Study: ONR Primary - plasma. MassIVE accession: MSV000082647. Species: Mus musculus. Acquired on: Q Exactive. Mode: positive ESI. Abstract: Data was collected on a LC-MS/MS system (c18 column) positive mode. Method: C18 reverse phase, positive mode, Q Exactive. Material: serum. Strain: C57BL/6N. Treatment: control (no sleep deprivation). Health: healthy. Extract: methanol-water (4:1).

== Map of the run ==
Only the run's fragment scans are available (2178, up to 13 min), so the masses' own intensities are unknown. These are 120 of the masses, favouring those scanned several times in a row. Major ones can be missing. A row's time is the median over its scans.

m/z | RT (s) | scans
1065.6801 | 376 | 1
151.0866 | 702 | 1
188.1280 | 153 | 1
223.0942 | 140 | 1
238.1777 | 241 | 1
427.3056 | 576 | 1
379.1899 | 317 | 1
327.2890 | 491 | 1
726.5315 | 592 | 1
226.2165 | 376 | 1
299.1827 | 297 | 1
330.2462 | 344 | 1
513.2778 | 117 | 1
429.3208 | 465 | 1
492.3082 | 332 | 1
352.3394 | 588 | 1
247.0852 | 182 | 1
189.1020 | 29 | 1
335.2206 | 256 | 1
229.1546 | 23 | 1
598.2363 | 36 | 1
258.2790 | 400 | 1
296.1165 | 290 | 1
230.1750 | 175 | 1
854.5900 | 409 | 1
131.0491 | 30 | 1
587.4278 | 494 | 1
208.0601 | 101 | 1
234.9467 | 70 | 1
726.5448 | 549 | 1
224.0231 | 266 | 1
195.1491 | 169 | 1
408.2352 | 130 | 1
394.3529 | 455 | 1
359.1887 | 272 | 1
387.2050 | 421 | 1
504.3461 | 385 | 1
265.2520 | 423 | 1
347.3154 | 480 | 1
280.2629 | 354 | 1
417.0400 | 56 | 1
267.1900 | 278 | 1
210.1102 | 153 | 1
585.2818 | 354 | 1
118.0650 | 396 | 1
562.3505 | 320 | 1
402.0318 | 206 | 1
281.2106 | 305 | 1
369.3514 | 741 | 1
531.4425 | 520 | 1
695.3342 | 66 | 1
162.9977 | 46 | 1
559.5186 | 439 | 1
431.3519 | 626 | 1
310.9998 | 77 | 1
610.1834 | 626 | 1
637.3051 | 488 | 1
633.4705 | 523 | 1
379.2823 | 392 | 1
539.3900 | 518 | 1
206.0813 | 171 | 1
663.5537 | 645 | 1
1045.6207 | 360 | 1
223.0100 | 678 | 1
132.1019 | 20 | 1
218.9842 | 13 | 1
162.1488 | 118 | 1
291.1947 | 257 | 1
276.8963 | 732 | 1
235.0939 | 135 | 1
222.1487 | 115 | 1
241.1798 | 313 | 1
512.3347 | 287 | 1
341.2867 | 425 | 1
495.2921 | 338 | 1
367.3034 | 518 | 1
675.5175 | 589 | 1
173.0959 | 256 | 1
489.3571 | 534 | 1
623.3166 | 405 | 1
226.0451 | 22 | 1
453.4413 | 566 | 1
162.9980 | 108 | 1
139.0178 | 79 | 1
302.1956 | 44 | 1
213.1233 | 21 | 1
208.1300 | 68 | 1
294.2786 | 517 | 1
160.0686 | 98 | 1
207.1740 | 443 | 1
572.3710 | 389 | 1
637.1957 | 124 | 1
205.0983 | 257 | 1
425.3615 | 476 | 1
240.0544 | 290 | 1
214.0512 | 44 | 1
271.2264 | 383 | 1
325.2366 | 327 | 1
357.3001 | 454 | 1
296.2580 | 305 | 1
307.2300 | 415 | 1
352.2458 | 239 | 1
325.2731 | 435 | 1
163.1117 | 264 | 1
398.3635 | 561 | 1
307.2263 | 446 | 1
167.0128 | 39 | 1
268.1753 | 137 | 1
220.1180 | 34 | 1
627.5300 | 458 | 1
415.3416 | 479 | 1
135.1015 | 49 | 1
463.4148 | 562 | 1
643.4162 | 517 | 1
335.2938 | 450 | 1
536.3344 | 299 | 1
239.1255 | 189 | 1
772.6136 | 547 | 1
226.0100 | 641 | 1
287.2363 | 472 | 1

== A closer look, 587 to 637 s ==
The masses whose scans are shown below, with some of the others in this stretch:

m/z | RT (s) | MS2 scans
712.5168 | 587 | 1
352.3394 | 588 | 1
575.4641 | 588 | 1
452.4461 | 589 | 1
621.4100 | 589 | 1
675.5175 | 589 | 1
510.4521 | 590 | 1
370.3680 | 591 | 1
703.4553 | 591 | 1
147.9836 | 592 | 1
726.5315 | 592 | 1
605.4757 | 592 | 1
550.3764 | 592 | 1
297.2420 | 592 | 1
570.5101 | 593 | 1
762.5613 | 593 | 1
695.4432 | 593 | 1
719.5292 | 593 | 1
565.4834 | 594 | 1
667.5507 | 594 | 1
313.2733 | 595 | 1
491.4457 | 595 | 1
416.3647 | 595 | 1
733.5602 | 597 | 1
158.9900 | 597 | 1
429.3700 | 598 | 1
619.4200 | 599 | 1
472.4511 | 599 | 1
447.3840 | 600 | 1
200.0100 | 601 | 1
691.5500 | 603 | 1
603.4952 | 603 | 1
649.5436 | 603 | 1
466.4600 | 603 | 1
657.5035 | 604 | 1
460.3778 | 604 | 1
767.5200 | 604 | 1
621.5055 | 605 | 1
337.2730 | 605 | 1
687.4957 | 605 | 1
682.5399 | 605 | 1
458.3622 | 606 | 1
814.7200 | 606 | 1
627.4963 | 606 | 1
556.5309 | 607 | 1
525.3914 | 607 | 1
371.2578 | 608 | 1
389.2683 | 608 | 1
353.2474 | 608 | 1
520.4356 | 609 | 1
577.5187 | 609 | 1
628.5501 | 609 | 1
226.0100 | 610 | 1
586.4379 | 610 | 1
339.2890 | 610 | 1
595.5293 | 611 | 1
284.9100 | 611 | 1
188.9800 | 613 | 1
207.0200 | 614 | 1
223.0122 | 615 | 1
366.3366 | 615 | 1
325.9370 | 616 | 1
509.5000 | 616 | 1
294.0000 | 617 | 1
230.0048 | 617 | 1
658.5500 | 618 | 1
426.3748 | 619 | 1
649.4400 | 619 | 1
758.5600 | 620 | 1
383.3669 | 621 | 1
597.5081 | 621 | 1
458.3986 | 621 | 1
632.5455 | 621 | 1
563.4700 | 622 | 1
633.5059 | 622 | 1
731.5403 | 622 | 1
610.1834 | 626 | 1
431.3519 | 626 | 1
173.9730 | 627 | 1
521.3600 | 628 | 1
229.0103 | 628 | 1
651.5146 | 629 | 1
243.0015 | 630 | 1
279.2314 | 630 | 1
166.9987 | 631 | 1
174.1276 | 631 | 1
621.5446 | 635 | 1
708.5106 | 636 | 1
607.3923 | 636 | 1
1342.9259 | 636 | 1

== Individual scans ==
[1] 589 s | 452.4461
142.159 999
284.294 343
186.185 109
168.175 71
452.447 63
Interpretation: Tentative composition C29H58NO2+. (p = 0.70).
Annotated peaks: m/z 452.447 C29H58NO2+ (precursor) | m/z 284.294 C18H38NO+ | m/z 186.185 C11H24NO+ | m/z 168.175 C11H22N+ | m/z 142.159 C9H20N+

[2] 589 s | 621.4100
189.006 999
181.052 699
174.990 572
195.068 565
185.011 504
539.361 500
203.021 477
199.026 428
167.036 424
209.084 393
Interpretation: Tentative composition C34H57N2O8+. Another ion of the same compound would help confirm this. (p = 0.56).
Annotated peaks: m/z 539.361 C33H49NO5+• | m/z 209.084 C14H11NO+• | m/z 195.068 C13H9NO+• | m/z 181.052 C12H7NO+•

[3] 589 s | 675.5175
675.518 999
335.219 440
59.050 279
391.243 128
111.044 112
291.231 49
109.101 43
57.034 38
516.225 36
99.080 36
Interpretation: Fragments with one fitting formula: 111.044 C6H7O2+, 109.101 C8H13+, 59.050 C3H7O+, 57.034 C3H5O+. No formula scored well. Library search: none.

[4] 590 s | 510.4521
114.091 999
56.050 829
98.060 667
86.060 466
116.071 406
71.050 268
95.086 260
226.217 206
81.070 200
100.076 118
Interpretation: Precursor ion composition C31H60NO4+; no structure assigned.
Annotated peaks: m/z 226.217 C14H28NO+ | m/z 116.071 C5H10NO2+ | m/z 114.091 C6H12NO+ | m/z 100.076 C5H10NO+ | m/z 98.060 C5H8NO+ | m/z 95.086 C7H11+ | m/z 86.060 C4H8NO+ | m/z 81.070 C6H9+ | m/z 71.050 C4H7O+ | m/z 56.050 C3H6N+

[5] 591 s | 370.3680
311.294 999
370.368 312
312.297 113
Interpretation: C23H48NO2+; most likely C23H48NO2 as [M]+. No structure assigned. (p = 0.96). Class: Organonitrogen compounds.
Possible structures for C23H48NO2 [M]+ (probability): 56% Choline stearate, CCCCCCCCCCCCCCCCCC(=O)OCC[N+](C)(C)C | 44% not listed
Annotated peaks: m/z 370.368 C23H48NO2+ (precursor) | m/z 311.294 C20H39O2+

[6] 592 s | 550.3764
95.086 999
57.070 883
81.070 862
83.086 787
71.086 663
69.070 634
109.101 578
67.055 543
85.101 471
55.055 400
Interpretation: Fragments with one fitting formula: 109.101 C8H13+, 95.086 C7H11+, 85.101 C6H13+, 83.086 C6H11+, 81.070 C6H9+, 71.086 C5H11+, 69.070 C5H9+, 67.055 C5H7+, 57.070 C4H9+, 55.055 C4H7+. Formula candidates: C28H56NO7S+, score 0.14. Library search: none.

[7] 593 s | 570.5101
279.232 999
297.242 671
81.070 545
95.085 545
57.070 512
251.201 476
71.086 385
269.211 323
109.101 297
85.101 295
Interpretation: C34H68NO5+; most likely C34H64O5 as [M+NH4]+. No structure assigned. (p = 0.94).
Annotated peaks: m/z 297.242 C18H33O3+ | m/z 279.232 C18H31O2+ | m/z 269.211 C16H29O3+ | m/z 251.201 C16H27O2+ | m/z 109.101 C8H13+ | m/z 95.085 C7H11+ | m/z 85.101 C6H13+ | m/z 81.070 C6H9+ | m/z 71.086 C5H11+ | m/z 57.070 C4H9+

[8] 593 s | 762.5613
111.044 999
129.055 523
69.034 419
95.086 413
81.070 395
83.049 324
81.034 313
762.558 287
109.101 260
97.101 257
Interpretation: Fragments with one fitting formula: 129.055 C6H9O3+, 111.044 C6H7O2+, 109.101 C8H13+, 97.101 C7H13+, 95.086 C7H11+, 83.049 C5H7O+, 81.070 C6H9+, 81.034 C5H5O+, 69.034 C4H5O+. No formula scored well. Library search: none.

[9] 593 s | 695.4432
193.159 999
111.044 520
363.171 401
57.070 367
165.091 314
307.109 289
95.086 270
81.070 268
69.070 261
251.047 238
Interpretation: Fragments with one fitting formula: 111.044 C6H7O2+, 95.086 C7H11+, 81.070 C6H9+, 69.070 C5H9+, 57.070 C4H9+. Formula candidates: C42H64O6P+, score 0.26. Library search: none.

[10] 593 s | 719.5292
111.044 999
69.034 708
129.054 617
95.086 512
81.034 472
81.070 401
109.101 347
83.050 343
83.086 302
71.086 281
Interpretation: Formula candidates: C39H75O11+, score 0.75. The first would be C39H74O11 as [M+H]+. Assuming C39H75O11+: peaks explained: 129.054 C6H9O3+, 111.044 C6H7O2+, 109.101 C8H13+, 95.086 C7H11+, 83.086 C6H11+, 83.050 C5H7O+, 81.070 C6H9+, 81.034 C5H5O+, 71.086 C5H11+, 69.034 C4H5O+. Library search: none.

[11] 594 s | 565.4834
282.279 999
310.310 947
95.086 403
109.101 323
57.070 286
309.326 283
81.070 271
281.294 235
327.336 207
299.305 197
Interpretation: Composition C35H65O5+; not identified further. Some main peaks are unassigned, so the spectrum may be mixed.

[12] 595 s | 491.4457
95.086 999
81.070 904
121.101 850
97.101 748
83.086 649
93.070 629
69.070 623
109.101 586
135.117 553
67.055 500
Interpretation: A weak lead: FA 32:3;O, C32H58O3, [M+H]+. (p = 0.69).
Annotated peaks: m/z 135.117 C10H15+ | m/z 121.101 C9H13+ | m/z 109.101 C8H13+ | m/z 97.101 C7H13+ | m/z 95.086 C7H11+ | m/z 93.070 C7H9+ | m/z 83.086 C6H11+ | m/z 81.070 C6H9+ | m/z 69.070 C5H9+ | m/z 67.055 C5H7+

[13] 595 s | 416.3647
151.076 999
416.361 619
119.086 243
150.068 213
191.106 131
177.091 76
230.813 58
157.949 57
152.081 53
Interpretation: Fragments with one fitting formula: 119.086 C9H11+. Formula candidates: C24H51NO2P+, score 0.18. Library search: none.

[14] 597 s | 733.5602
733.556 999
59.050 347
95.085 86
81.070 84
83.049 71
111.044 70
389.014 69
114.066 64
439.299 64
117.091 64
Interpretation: Fragments with one fitting formula: 111.044 C6H7O2+, 95.085 C7H11+, 83.049 C5H7O+, 81.070 C6H9+, 59.050 C3H7O+. No formula scored well. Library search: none.

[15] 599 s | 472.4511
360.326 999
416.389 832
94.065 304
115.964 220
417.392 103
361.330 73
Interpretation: Composition C32H58NO+; not identified further. (p = 0.97).
Annotated peaks: m/z 416.389 C28H50NO+ | m/z 360.326 C24H42NO+ | m/z 94.065 C6H8N+

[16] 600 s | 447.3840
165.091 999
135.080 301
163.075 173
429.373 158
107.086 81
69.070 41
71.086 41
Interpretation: Composition C29H51O3+; not identified further. (p = 1.00). Class: Prenol lipids.
Annotated peaks: m/z 429.373 C29H49O2+ | m/z 165.091 C10H13O2+ | m/z 163.075 C10H11O2+ | m/z 135.080 C9H11O+ | m/z 107.086 C8H11+ | m/z 71.086 C5H11+ | m/z 69.070 C5H9+

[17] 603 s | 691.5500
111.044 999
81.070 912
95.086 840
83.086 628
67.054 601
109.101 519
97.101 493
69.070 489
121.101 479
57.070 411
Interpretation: Tentative composition C42H75O7+. (p = 0.53).
Annotated peaks: m/z 121.101 C9H13+ | m/z 111.044 C6H7O2+ | m/z 109.101 C8H13+ | m/z 97.101 C7H13+ | m/z 95.086 C7H11+ | m/z 83.086 C6H11+ | m/z 81.070 C6H9+ | m/z 69.070 C5H9+ | m/z 67.054 C5H7+ | m/z 57.070 C4H9+

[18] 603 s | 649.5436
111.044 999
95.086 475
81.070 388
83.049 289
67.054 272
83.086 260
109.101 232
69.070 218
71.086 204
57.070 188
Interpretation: Fragments with one fitting formula: 111.044 C6H7O2+, 109.101 C8H13+, 95.086 C7H11+, 83.086 C6H11+, 83.049 C5H7O+, 81.070 C6H9+, 71.086 C5H11+, 69.070 C5H9+, 67.054 C5H7+, 57.070 C4H9+. Formula candidates: C37H77O6S+, score 0.19. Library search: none.

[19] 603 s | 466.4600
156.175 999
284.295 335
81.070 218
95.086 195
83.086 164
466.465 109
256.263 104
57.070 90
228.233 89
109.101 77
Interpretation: Formula candidates: C30H60NO2+, score 0.51. Assuming C30H60NO2+: fragments: 284.295 C18H38NO+, 256.263 C16H34NO+, 228.233 C14H30NO+, 156.175 C10H22N+, 109.101 C8H13+, 95.086 C7H11+, 83.086 C6H11+, 81.070 C6H9+, 57.070 C4H9+. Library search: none.

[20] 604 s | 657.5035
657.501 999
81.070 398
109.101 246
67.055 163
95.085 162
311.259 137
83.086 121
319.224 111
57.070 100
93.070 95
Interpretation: Fragments with one fitting formula: 109.101 C8H13+, 95.085 C7H11+, 93.070 C7H9+, 83.086 C6H11+, 81.070 C6H9+, 67.055 C5H7+, 57.070 C4H9+. Formula candidates: C36H69N2O8+, score 0.25. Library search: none.

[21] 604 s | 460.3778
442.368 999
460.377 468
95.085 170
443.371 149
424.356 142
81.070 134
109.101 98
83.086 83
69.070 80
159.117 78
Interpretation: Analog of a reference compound (C=C(C)C1CCC2(C)C(CCC3C4(C)CCC(C)(C)C(O)C4CCC32C)C1(C)CCC(=O)O); mass difference +0.9952, +N -CH. That gives C29H49NO3 ([M+H]+). The link is tentative.
Annotated peaks: m/z 460.377 C29H50NO3+ (precursor) | m/z 442.368 C29H48NO2+ | m/z 424.356 C29H46NO+ | m/z 109.101 C8H13+ | m/z 95.085 C7H11+ | m/z 83.086 C6H11+ | m/z 81.070 C6H9+ | m/z 69.070 C5H9+

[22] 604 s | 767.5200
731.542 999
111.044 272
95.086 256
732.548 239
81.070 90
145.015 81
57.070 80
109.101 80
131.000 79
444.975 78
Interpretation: Precursor loses HCl to 731.542. Fragments with one fitting formula: 111.044 C6H7O2+, 109.101 C8H13+, 95.086 C7H11+, 81.070 C6H9+, 57.070 C4H9+. No formula scored well. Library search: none.

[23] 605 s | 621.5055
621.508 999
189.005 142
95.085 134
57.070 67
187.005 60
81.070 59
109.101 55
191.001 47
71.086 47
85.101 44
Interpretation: Fragments with one fitting formula: 109.101 C8H13+, 95.085 C7H11+, 85.101 C6H13+, 81.070 C6H9+, 71.086 C5H11+, 57.070 C4H9+. No formula scored well. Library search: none.

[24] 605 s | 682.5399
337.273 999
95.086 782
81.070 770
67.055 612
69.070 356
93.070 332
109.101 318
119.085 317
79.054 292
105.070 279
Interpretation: [M+NH4]+ of C43H68O5. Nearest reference: DG 18:2_22:6; the fit is partial. Class: diacylglycerol.
Annotated peaks: m/z 337.273 C21H37O3+ | m/z 119.085 C9H11+ | m/z 109.101 C8H13+ | m/z 105.070 C8H9+ | m/z 95.086 C7H11+ | m/z 93.070 C7H9+ | m/z 81.070 C6H9+ | m/z 79.054 C6H7+

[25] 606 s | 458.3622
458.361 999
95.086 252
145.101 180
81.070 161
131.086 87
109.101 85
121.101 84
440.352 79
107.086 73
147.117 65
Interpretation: Composition C29H48NO3+; not identified further. (p = 0.97).
Annotated peaks: m/z 458.361 C29H48NO3+ (precursor) | m/z 440.352 C29H46NO2+ | m/z 147.117 C11H15+ | m/z 145.101 C11H13+ | m/z 131.086 C10H11+ | m/z 121.101 C9H13+ | m/z 109.101 C8H13+ | m/z 107.086 C8H11+ | m/z 95.086 C7H11+ | m/z 81.070 C6H9+

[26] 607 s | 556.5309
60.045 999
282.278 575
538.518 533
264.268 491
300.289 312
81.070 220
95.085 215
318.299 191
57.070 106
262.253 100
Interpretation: A weak lead: Cer 34:0;O3, C34H69NO4, [M+H]+. (p = 0.70).
Annotated peaks: m/z 538.518 C34H68NO3+ | m/z 318.299 C18H40NO3+ | m/z 300.289 C18H38NO2+ | m/z 282.278 C18H36NO+ | m/z 264.268 C18H34N+ | m/z 262.253 C18H32N+ | m/z 95.085 C7H11+ | m/z 81.070 C6H9+ | m/z 60.045 C2H6NO+ | m/z 57.070 C4H9+

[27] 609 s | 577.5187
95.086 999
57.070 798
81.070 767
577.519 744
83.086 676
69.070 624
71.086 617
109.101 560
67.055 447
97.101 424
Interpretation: Composition C37H69O4+; not identified further. (p = 1.00). Class: Glycerolipids.
Annotated peaks: m/z 577.519 C37H69O4+ (precursor) | m/z 109.101 C8H13+ | m/z 97.101 C7H13+ | m/z 95.086 C7H11+ | m/z 83.086 C6H11+ | m/z 81.070 C6H9+ | m/z 71.086 C5H11+ | m/z 69.070 C5H9+ | m/z 67.055 C5H7+ | m/z 57.070 C4H9+

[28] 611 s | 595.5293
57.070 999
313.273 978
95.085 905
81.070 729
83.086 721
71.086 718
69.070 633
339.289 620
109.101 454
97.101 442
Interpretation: C37H71O5+; most likely C37H70O5 as [M+H]+. No structure assigned. (p = 0.98). Class: Glycerolipids.
Annotated peaks: m/z 339.289 C21H39O3+ | m/z 313.273 C19H37O3+ | m/z 109.101 C8H13+ | m/z 97.101 C7H13+ | m/z 95.085 C7H11+ | m/z 83.086 C6H11+ | m/z 81.070 C6H9+ | m/z 71.086 C5H11+ | m/z 69.070 C5H9+ | m/z 57.070 C4H9+

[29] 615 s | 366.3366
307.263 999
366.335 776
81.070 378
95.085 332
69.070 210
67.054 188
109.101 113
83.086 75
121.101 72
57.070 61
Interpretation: A weak lead: FA 18:2 ester of choline, C23H44NO2, [M]+. (p = 0.52).
Annotated peaks: m/z 366.335 C23H44NO2+ (precursor) | m/z 307.263 C20H35O2+ | m/z 121.101 C9H13+ | m/z 109.101 C8H13+ | m/z 95.085 C7H11+ | m/z 83.086 C6H11+ | m/z 81.070 C6H9+ | m/z 69.070 C5H9+ | m/z 67.054 C5H7+ | m/z 57.070 C4H9+

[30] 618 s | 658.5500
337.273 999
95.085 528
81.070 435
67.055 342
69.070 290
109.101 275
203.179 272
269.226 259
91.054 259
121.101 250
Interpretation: Fragments with one fitting formula: 121.101 C9H13+, 109.101 C8H13+, 95.085 C7H11+, 91.054 C7H7+, 81.070 C6H9+, 69.070 C5H9+, 67.055 C5H7+. Often a marker: 91.054 (benzyl or tropylium); isomers are possible. No formula scored well. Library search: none.

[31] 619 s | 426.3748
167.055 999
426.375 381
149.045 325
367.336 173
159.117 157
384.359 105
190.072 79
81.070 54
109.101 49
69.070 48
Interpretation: Reads as siloxane background ion. (p = 0.95)

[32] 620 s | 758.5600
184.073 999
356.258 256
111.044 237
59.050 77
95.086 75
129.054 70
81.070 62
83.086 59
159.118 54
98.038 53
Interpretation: Fragments with one fitting formula: 95.086 C7H11+, 83.086 C6H11+, 81.070 C6H9+, 59.050 C3H7O+. No formula scored well. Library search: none.

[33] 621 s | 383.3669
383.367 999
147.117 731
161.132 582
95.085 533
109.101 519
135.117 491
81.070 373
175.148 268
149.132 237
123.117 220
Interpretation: Composition C28H47+; not identified further. (p = 1.00). Class: Steroids and steroid derivatives.
Possible structures (probability): 26% Campesterol, CC(C)C(C)CCC(C)C1CCC2C3CC=C4CC(O)CCC4(C)C3CCC12C as [M+H-H2O]+ | 4% 6alpha-hydroxycampestanol, CC(C)C(C)CCC(C)C1CCC2C3CC(O)C4CC(O)CCC4(C)C3CCC12C as [M+H-2H2O]+ | 70% not listed
Annotated peaks: m/z 383.367 C28H47+ (precursor) | m/z 175.148 C13H19+ | m/z 161.132 C12H17+ | m/z 149.132 C11H17+ | m/z 147.117 C11H15+ | m/z 135.117 C10H15+ | m/z 123.117 C9H15+ | m/z 109.101 C8H13+ | m/z 95.085 C7H11+ | m/z 81.070 C6H9+

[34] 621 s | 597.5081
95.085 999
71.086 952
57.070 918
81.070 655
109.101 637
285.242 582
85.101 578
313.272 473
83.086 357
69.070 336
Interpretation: C36H69O6+; most likely C36H68O6 as [M+H]+. No structure assigned. (p = 0.93). Class: Glycerolipids.
Annotated peaks: m/z 313.272 C19H37O3+ | m/z 285.242 C17H33O3+ | m/z 109.101 C8H13+ | m/z 95.085 C7H11+ | m/z 85.101 C6H13+ | m/z 83.086 C6H11+ | m/z 81.070 C6H9+ | m/z 71.086 C5H11+ | m/z 69.070 C5H9+ | m/z 57.070 C4H9+

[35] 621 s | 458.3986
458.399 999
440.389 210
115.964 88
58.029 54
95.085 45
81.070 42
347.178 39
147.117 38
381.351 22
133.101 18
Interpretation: Composition C30H52NO2+; not identified further. (p = 1.00).
Annotated peaks: m/z 458.399 C30H52NO2+ (precursor) | m/z 440.389 C30H50NO+ | m/z 381.351 C28H45+ | m/z 147.117 C11H15+ | m/z 133.101 C10H13+ | m/z 95.085 C7H11+ | m/z 81.070 C6H9+ | m/z 58.029 C2H4NO+

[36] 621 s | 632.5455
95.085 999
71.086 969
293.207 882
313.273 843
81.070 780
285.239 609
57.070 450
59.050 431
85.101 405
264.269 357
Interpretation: Tentative composition C36H74NO7+. (p = 0.61).
Annotated peaks: m/z 313.273 C19H37O3+ | m/z 264.269 C18H34N+ | m/z 95.085 C7H11+ | m/z 85.101 C6H13+ | m/z 81.070 C6H9+ | m/z 71.086 C5H11+ | m/z 59.050 C3H7O+ | m/z 57.070 C4H9+

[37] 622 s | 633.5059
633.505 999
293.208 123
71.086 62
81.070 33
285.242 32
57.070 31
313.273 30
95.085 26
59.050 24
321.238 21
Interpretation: Fragments with one fitting formula: 95.085 C7H11+, 81.070 C6H9+, 71.086 C5H11+, 59.050 C3H7O+, 57.070 C4H9+. No formula scored well. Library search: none.

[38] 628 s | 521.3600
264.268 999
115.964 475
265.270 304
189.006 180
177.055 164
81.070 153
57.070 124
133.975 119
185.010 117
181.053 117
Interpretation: Fragments with one fitting formula: 81.070 C6H9+, 57.070 C4H9+. No formula scored well. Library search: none.

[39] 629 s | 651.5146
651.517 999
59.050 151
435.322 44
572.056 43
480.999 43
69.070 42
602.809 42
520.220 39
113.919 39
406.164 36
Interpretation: Fragments with one fitting formula: 69.070 C5H9+, 59.050 C3H7O+. No formula scored well. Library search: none.

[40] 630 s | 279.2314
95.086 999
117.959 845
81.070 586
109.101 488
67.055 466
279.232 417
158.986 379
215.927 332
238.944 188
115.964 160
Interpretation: C18H31O2+; most likely C18H30O2 as [M+H]+. No structure assigned. (p = 0.71).
Annotated peaks: m/z 279.232 C18H31O2+ (precursor) | m/z 109.101 C8H13+ | m/z 95.086 C7H11+ | m/z 81.070 C6H9+ | m/z 67.055 C5H7+

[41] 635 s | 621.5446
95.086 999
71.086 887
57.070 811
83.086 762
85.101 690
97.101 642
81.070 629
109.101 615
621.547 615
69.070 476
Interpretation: Tentative composition C39H73O5+.
Annotated peaks: m/z 621.547 C39H73O5+ (precursor) | m/z 109.101 C8H13+ | m/z 97.101 C7H13+ | m/z 95.086 C7H11+ | m/z 85.101 C6H13+ | m/z 83.086 C6H11+ | m/z 81.070 C6H9+ | m/z 71.086 C5H11+ | m/z 69.070 C5H9+ | m/z 57.070 C4H9+

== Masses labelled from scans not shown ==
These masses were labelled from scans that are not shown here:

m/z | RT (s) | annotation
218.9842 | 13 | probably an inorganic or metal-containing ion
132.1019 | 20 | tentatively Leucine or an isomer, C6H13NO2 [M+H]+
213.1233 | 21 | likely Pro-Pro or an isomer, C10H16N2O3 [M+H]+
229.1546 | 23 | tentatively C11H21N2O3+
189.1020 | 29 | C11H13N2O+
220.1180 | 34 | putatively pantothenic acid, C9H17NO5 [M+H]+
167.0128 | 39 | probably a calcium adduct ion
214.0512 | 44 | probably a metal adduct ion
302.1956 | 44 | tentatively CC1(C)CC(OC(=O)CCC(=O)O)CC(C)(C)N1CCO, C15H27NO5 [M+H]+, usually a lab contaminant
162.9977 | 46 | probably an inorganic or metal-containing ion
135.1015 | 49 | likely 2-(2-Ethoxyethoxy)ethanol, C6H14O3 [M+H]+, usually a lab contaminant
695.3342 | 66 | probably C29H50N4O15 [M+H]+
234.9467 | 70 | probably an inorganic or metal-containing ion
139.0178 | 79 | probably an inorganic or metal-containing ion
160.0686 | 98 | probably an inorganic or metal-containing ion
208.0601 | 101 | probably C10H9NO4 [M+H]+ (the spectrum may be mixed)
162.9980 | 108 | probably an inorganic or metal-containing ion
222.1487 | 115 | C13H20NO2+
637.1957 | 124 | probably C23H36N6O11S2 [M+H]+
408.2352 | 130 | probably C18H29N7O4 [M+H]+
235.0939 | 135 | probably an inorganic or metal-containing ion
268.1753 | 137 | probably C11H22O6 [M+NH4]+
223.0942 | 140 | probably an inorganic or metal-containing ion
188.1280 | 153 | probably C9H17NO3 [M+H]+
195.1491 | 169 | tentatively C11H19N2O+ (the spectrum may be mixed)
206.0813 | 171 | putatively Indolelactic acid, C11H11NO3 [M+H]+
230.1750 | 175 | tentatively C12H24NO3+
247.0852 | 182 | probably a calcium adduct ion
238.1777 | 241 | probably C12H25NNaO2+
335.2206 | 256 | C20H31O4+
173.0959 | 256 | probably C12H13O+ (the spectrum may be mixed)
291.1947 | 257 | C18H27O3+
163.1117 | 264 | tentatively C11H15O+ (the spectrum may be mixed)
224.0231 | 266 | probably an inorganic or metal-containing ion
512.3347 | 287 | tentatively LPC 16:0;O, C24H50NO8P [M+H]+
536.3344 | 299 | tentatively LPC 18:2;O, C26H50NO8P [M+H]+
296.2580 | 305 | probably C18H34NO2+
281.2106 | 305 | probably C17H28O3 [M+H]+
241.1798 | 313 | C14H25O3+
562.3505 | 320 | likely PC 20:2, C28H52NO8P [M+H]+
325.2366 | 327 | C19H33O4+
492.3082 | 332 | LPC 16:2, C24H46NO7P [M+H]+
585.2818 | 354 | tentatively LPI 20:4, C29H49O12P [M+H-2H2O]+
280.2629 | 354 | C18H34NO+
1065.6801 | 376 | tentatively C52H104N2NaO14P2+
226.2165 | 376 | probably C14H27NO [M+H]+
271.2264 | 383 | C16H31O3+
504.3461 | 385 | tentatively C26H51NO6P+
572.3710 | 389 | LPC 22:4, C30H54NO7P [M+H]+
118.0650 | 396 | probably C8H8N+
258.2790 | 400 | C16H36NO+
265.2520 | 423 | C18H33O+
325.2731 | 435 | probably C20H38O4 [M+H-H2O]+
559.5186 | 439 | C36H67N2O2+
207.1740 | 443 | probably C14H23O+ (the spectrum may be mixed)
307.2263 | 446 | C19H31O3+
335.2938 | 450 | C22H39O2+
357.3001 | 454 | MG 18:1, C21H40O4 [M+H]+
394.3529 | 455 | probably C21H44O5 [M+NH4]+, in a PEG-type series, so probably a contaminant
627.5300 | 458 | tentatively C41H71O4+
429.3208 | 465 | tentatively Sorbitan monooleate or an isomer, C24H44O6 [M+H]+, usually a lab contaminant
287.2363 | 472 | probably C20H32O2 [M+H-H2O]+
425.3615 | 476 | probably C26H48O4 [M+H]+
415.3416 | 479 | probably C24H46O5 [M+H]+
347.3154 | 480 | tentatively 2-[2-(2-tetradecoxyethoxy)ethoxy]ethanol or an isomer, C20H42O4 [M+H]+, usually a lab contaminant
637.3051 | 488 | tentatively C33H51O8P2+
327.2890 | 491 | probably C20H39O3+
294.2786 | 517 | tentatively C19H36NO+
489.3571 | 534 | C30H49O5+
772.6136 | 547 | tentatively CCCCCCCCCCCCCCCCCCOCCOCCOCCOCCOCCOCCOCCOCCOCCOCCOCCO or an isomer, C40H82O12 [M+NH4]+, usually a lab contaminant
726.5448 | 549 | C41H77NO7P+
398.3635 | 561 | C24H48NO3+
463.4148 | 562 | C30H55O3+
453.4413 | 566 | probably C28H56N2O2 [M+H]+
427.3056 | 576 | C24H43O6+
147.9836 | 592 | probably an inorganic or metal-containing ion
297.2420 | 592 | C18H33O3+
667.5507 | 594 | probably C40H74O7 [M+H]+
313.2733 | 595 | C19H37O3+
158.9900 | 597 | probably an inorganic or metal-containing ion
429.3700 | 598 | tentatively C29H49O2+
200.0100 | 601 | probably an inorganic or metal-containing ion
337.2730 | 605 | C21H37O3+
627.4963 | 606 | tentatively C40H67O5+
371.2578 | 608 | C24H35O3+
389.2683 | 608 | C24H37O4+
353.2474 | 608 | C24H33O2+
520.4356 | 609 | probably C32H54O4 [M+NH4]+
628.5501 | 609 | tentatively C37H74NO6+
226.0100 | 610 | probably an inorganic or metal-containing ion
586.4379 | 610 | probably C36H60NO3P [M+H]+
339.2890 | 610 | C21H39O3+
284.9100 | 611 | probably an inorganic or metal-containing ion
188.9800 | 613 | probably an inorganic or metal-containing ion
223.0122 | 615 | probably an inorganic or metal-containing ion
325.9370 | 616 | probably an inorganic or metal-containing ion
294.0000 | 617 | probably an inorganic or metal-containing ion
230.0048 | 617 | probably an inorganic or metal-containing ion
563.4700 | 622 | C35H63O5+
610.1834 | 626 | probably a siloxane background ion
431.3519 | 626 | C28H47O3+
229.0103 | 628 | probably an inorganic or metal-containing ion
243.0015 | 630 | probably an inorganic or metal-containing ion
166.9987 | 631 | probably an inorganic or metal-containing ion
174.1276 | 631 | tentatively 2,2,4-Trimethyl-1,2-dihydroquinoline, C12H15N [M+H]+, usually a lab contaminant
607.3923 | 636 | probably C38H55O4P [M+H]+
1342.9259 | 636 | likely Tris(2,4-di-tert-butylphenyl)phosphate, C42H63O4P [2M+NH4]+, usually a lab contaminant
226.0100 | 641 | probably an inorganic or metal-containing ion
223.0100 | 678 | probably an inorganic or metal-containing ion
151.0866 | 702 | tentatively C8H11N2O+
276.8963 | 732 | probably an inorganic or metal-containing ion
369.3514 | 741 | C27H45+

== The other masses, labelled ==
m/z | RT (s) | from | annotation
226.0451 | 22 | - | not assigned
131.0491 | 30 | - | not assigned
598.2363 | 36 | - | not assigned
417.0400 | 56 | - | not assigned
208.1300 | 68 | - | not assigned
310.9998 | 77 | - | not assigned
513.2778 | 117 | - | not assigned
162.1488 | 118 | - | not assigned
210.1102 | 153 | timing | probably [M+Na]+ of the molecule that gives 188.1280 (C9H17NO3)
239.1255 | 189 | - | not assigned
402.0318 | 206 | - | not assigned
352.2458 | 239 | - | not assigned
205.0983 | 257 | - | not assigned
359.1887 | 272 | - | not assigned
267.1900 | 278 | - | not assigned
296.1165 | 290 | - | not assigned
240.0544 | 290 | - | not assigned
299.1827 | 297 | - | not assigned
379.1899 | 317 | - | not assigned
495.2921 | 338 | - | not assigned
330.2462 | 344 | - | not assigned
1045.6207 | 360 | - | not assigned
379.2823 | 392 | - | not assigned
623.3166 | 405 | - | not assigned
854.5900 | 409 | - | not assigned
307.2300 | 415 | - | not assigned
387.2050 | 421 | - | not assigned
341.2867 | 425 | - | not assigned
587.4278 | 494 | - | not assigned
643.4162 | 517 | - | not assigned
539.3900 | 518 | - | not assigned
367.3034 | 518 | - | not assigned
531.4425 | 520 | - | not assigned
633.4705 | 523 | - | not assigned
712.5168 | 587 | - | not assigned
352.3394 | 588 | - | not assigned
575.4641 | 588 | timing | probably [M+Na]+ of the molecule that gives 570.5101 (C34H64O5)
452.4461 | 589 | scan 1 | tentatively C29H58NO2+
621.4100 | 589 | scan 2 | tentatively C34H57N2O8+
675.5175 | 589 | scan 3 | not assigned
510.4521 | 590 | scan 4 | C31H60NO4+
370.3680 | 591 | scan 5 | probably C23H48NO2 [M]+
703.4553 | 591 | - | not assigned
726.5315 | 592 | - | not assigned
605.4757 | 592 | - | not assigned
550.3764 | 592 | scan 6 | not assigned
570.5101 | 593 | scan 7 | probably C34H64O5 [M+NH4]+
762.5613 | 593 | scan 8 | not assigned
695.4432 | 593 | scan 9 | not assigned
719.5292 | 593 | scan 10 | not assigned
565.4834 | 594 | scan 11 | probably C35H65O5+ (the spectrum may be mixed)
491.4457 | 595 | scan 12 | tentatively FA 32:3;O, C32H58O3 [M+H]+
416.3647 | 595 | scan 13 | not assigned
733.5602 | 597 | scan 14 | not assigned
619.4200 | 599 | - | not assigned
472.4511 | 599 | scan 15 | C32H58NO+
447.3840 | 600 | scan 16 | C29H51O3+
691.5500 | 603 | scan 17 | tentatively C42H75O7+
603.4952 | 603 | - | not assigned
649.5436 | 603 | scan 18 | not assigned
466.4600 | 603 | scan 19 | not assigned
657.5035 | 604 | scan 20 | not assigned
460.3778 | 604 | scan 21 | probably C29H49NO3 [M+H]+
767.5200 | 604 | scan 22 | not assigned
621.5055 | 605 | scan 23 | not assigned
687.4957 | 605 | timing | probably [M+Na]+ of the molecule that gives 682.5399 (tentatively DG 18:2_22:6 or an isomer)
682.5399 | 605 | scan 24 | tentatively DG 18:2_22:6 or an isomer, C43H68O5 [M+NH4]+
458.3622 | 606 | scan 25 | C29H48NO3+
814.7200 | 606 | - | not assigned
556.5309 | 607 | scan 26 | tentatively Cer 34:0;O3, C34H69NO4 [M+H]+
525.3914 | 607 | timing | probably [M+Na]+ of the molecule that gives 520.4356 (C32H54O4)
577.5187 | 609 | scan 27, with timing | probably [M+H-H2O]+ of the molecule that gives 595.5293 (C37H70O5)
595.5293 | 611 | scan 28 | probably C37H70O5 [M+H]+
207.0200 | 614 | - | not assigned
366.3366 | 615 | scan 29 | tentatively FA 18:2 ester of choline, C23H44NO2 [M]+
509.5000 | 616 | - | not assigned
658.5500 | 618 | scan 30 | not assigned
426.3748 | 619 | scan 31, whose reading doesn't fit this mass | not assigned
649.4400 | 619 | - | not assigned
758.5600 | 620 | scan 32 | not assigned
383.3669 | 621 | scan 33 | C28H47+
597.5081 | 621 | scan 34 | probably C36H68O6 [M+H]+
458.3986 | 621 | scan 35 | C30H52NO2+
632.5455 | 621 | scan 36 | tentatively C36H74NO7+
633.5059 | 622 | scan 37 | not assigned
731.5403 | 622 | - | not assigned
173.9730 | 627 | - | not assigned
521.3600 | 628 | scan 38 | not assigned
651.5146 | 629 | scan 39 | not assigned
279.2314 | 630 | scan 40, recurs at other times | probably C18H30O2 [M+H]+ (perhaps background, or a peak's tail)
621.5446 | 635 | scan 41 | tentatively C39H73O5+
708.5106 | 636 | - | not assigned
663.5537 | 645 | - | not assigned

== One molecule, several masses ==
- At 153 s, 2 masses probably come from one molecule, C9H17NO3: 188.1280 [M+H]+ and 210.1102 [M+Na]+.
- At 593 s, 2 masses probably come from one molecule, C34H64O5: 570.5101 [M+NH4]+ and 575.4641 [M+Na]+.
- At 605 s, 2 masses probably come from one molecule, tentatively DG 18:2_22:6 or an isomer (C43H68O5): 682.5399 [M+NH4]+ and 687.4957 [M+Na]+.
- At 609 s, 2 masses probably come from one molecule, C32H54O4: 520.4356 [M+NH4]+ and 525.3914 [M+Na]+.
- At 611 s, 2 masses probably come from one molecule, C37H70O5: 595.5293 [M+H]+ and 577.5187 [M+H-H2O]+.